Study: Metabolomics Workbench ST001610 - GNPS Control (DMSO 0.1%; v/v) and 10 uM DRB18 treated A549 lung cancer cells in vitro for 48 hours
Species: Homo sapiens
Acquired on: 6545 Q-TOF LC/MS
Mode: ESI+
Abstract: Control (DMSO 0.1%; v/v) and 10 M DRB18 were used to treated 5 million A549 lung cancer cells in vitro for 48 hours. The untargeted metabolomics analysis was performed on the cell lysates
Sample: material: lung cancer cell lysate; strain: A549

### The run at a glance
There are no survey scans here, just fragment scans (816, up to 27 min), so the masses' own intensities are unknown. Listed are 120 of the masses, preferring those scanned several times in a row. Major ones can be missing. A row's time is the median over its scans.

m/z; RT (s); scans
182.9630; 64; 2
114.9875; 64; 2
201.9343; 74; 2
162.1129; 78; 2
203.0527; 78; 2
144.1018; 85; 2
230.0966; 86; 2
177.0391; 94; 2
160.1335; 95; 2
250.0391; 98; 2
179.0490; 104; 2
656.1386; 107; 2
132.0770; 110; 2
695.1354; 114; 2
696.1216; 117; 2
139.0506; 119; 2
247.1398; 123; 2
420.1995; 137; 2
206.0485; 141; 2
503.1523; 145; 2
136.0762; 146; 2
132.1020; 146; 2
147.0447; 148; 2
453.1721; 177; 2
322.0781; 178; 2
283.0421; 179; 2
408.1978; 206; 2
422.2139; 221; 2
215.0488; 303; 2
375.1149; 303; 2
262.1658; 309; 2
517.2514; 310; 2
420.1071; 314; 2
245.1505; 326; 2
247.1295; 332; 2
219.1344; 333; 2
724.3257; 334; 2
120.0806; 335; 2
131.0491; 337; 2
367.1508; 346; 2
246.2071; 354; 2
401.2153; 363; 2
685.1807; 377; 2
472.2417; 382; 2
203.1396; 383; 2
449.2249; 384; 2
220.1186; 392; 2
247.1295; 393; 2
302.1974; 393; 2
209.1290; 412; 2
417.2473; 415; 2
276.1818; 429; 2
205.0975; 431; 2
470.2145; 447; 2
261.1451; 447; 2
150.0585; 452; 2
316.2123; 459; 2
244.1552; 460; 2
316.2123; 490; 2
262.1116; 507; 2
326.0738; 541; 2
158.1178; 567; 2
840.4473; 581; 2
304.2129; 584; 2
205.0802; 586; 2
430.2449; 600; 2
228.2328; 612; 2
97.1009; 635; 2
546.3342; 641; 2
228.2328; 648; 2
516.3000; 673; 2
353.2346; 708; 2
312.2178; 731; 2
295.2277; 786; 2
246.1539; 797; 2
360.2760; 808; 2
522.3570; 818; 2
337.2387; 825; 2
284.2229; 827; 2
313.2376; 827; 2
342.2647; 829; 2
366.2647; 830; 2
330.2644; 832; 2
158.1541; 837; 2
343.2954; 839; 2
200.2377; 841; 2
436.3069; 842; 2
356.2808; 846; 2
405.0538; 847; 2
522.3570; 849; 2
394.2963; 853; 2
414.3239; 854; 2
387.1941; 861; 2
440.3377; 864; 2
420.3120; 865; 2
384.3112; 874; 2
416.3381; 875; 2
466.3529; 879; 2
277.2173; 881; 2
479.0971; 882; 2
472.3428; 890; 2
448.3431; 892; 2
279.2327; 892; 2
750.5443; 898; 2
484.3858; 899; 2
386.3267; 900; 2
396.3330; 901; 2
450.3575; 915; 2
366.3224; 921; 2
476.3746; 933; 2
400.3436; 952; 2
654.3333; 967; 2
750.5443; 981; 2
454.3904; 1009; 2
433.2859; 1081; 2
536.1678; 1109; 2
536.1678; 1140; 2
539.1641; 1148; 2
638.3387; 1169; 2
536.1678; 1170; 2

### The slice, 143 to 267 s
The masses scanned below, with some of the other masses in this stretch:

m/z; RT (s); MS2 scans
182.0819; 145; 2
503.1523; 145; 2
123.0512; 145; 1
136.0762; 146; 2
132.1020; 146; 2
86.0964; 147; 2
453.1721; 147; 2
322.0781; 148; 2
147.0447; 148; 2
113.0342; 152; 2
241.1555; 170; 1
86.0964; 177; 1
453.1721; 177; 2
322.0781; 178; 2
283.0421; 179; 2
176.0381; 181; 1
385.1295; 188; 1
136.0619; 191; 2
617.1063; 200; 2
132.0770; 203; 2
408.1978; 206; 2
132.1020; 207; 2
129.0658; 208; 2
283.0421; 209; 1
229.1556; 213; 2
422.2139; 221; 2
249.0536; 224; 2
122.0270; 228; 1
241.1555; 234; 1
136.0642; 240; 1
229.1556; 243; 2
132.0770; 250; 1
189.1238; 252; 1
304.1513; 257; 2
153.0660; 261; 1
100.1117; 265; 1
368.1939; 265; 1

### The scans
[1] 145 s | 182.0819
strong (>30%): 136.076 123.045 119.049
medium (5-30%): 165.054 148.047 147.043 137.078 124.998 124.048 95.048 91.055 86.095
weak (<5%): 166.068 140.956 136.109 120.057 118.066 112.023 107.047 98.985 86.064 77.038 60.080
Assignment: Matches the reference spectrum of Tyrosine. Formula C9H11NO3, ion [M+H]+, structure NC(Cc1ccc(O)cc1)C(=O)O.
Fragment ions:
165.054 C9H9O3+ (loss of NH3)
147.043 C9H7O2+ (loss of H2O + NH3)
136.076 C8H10NO+ (loss of CH2O2)
119.049 C8H7O+ (loss of CH5NO2)
95.048 C6H7O+ (loss of C3H5NO2)
91.055 C7H7+ (loss of C2H5NO3)

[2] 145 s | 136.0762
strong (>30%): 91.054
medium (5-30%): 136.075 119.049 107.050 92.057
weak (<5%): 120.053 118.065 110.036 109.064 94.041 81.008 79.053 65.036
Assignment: The ion is C8H10NO+. May be an in-source fragment.
Fragment ions:
136.075 precursor
119.049 C8H7O+ (loss of NH3)
118.065 C8H8N+ (loss of H2O)
107.050 C7H7O+ (loss of CH3N)
91.054 C7H7+ (loss of CH3NO)

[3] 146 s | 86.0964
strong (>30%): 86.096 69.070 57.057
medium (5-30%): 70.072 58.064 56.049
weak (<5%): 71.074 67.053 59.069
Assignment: C5H12N+; most likely C5H11N as [M+H]+. No structure assigned.
Fragment ions:
86.096 precursor
69.070 C5H9+ (loss of NH3)
56.049 C3H6N+ (loss of C2H6)

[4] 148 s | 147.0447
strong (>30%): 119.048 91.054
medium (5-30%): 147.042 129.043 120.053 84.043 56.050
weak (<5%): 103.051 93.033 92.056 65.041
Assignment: The ion is C9H7O2+. May be an in-source fragment.
Fragment ions:
119.048 C8H7O+ (loss of CO)
91.054 C7H7+ (loss of C2O2)

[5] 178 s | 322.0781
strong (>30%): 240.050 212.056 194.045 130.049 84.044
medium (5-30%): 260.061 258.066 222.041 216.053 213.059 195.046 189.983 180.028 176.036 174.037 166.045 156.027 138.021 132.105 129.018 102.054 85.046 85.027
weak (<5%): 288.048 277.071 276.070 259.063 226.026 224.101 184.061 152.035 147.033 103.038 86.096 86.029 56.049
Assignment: C11H16NO10+; most likely C11H15NO10 as [M+H]+. No structure assigned. Likely class: Carboxylic acids and derivatives.
Fragment ions:
276.070 C10H14NO8+ (loss of CH2O2)
240.050 C10H10NO6+
222.041 C10H8NO5+
212.056 C9H10NO5+
194.045 C9H8NO4+
180.028 C8H6NO4+
130.049 C5H8NO3+
129.018 C5H5O4+
102.054 C4H8NO2+
84.044 C4H6NO+

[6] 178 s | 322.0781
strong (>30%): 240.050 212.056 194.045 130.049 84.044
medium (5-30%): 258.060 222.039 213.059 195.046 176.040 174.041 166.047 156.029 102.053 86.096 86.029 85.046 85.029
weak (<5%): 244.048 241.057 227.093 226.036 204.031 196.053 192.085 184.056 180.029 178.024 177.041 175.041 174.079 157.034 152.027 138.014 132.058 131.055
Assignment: C11H16NO10+; most likely C11H15NO10 as [M+H]+. No structure assigned. Likely class: Carboxylic acids and derivatives.
Fragment ions:
258.060 C10H12NO7+ (loss of CH2O2 + H2O)
240.050 C10H10NO6+
226.036 C9H8NO6+
222.039 C10H8NO5+
212.056 C9H10NO5+
194.045 C9H8NO4+
156.029 C6H6NO4+
130.049 C5H8NO3+
86.096 C5H12N+
85.029 C4H5O2+
84.044 C4H6NO+

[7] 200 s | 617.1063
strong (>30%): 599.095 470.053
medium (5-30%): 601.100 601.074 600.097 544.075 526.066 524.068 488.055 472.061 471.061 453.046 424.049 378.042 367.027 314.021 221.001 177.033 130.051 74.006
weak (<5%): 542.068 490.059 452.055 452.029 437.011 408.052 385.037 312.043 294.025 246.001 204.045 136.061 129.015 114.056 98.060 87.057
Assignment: Mass differences fit H2O to 599.095. Tentative formulas, best first: C30H21N2O13+, score 0.09.

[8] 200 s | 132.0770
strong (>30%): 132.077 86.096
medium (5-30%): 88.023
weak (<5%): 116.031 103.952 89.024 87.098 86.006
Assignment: The ion is C4H10N3O2+. This scan alone may not settle the call.

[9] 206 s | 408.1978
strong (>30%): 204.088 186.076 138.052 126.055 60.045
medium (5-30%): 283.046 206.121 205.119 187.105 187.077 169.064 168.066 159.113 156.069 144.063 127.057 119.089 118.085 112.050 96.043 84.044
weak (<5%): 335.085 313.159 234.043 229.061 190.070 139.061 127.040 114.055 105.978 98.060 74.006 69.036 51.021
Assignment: C16H30N3O9+; most likely C16H29N3O9 as [M+H]+. No structure assigned. Likely class: Organooxygen compounds.
Fragment ions:
313.159 C11H25N2O8+ (loss of C5H5NO)
205.119 C8H17N2O4+
204.088 C8H14NO5+
186.076 C8H12NO4+
169.064 C12H9O+
159.113 C7H15N2O2+
126.055 C6H8NO2+
118.085 C5H12NO2+
112.050 C4H6N3O+
96.043 C5H6NO+
84.044 C4H6NO+
60.045 C2H6NO+
Ranked candidates for C16H29N3O9 [M+H]+:
20% CC(=O)NC1C(OCC(N)C(=O)NC(C(=O)O)C(C)C)OC(CO)C(O)C1O (in silico)
80% not listed

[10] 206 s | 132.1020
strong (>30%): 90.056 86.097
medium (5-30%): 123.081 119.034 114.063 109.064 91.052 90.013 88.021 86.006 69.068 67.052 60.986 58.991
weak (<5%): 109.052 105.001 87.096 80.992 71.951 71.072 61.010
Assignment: [M+H]+ of C6H13NO2; a weak lead is Leucine, CC(C)CC(N)C(=O)O or something close to it. Likely class: Carboxylic acids and derivatives. This scan alone may not settle the call.
Fragment ions:
90.056 C3H8NO2+ (loss of C3H6)
86.097 C5H12N+ (loss of CH2O2)

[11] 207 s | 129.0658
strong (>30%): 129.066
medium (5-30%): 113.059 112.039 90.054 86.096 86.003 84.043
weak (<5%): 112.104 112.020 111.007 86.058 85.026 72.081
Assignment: The ion is C5H9N2O2+. This scan alone may not settle the call.

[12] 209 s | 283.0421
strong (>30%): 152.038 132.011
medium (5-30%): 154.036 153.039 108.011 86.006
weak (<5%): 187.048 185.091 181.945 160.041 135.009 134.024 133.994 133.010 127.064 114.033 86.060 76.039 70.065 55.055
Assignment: Tentative formulas, best first: C8H15N2O5S2+, score 0.34.

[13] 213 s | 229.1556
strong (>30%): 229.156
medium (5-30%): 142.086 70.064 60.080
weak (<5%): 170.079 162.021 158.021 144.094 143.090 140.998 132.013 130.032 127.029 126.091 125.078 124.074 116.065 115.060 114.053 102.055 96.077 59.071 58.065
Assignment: [M]+ of C11H21N2O3; a weak lead is Tmap, CC(C(=O)N1CCCC1C(=O)[O-])[N+](C)(C)C or something close to it. Likely class: Carboxylic acids and derivatives.
Fragment ions:
229.156 precursor
142.086 C7H12NO2+ (loss of C4H9NO)
126.091 C7H12NO+
102.055 C4H8NO2+
70.064 C4H8N+
60.080 C3H10N+
58.065 C3H8N+
Ranked candidates for C11H20N2O3 [M]+:
40% Tmap, CC(C(=O)N1CCCC1C(=O)[O-])[N+](C)(C)C
60% not listed

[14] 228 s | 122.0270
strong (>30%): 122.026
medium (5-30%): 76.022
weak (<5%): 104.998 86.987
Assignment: Tentative composition C3H8NO2S+. This scan alone may not settle the call.

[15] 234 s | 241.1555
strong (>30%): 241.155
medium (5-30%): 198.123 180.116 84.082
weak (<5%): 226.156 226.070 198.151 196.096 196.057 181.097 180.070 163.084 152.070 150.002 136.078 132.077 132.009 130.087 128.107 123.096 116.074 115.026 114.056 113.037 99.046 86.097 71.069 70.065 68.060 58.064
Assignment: Tentative composition C12H21N2O3+.

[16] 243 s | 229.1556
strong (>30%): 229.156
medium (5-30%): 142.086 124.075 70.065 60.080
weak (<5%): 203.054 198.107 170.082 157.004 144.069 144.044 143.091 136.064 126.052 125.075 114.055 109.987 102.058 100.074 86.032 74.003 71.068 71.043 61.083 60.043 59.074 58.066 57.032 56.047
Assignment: [M]+ of C11H21N2O3; a weak lead is Tmap, CC(C(=O)N1CCCC1C(=O)[O-])[N+](C)(C)C or something close to it. Likely class: Carboxylic acids and derivatives.
Fragment ions:
229.156 precursor
142.086 C7H12NO2+ (loss of C4H9NO)
124.075 C7H10NO+
114.055 C5H8NO2+
70.065 C4H8N+
60.080 C3H10N+
58.066 C3H8N+
Ranked candidates for C11H20N2O3 [M]+:
40% Tmap, CC(C(=O)N1CCCC1C(=O)[O-])[N+](C)(C)C
60% not listed

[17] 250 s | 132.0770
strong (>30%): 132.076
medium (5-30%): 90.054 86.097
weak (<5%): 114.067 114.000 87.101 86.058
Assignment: The ion is C4H10N3O2+.

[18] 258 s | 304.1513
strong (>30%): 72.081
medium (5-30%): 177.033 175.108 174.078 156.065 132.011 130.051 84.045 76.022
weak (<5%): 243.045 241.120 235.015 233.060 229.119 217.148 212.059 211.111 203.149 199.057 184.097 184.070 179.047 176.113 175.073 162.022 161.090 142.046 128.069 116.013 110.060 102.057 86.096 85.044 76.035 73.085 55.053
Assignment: C12H22N3O6+; most likely C12H21N3O6 as [M+H]+. No structure assigned.
Fragment ions:
175.108 C7H15N2O3+
174.078 C10H10N2O+•
156.065 C7H10NO3+
84.045 C4H6NO+
72.081 C4H10N+
Ranked candidates for C12H21N3O6 [M+H]+:
11% gamma-Glu-Val-Gly, CC(C)C(NC(=O)CCC(N)C(=O)O)C(=O)NCC(=O)O
89% not listed

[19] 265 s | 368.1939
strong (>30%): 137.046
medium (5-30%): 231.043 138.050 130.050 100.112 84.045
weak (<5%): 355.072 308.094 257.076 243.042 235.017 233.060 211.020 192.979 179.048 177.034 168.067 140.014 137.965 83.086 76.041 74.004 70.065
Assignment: Low-mass fragments fit 130.050 C5H8NO3+, 100.112 C6H14N+.

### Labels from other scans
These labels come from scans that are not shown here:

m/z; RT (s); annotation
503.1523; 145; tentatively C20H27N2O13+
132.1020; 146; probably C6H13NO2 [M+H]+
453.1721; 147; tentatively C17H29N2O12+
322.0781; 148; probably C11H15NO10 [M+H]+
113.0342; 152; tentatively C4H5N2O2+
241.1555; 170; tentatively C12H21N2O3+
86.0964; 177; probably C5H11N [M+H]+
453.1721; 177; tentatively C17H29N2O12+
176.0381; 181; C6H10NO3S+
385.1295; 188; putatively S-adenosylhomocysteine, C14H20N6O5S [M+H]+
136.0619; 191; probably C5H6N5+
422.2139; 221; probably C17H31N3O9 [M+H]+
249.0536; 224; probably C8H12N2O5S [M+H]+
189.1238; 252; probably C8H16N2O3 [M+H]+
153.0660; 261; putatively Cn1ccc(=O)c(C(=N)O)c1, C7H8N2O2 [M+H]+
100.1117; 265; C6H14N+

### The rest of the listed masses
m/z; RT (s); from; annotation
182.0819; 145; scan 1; putatively Tyrosine, C9H11NO3 [M+H]+
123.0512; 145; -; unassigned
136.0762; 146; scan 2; C8H10NO+
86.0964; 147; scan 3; probably C5H11N [M+H]+
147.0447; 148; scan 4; C9H7O2+
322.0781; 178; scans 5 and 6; probably C11H15NO10 [M+H]+
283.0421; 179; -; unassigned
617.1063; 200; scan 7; unassigned
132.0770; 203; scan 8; probably C4H10N3O2+
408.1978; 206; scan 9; probably C16H29N3O9 [M+H]+
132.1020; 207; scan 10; tentatively Leucine or an isomer, C6H13NO2 [M+H]+
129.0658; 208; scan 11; probably C5H9N2O2+
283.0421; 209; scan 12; unassigned
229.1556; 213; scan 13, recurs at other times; tentatively Tmap or an isomer, C11H21N2O3 [M]+ (perhaps background, or a peak's tail)
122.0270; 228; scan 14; tentatively C3H8NO2S+
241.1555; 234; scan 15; tentatively C12H21N2O3+
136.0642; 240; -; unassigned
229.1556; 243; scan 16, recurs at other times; tentatively Tmap or an isomer, C11H21N2O3 [M]+ (perhaps background, or a peak's tail)
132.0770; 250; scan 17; probably C4H10N3O2+
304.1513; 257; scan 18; probably C12H21N3O6 [M+H]+
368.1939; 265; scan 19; unassigned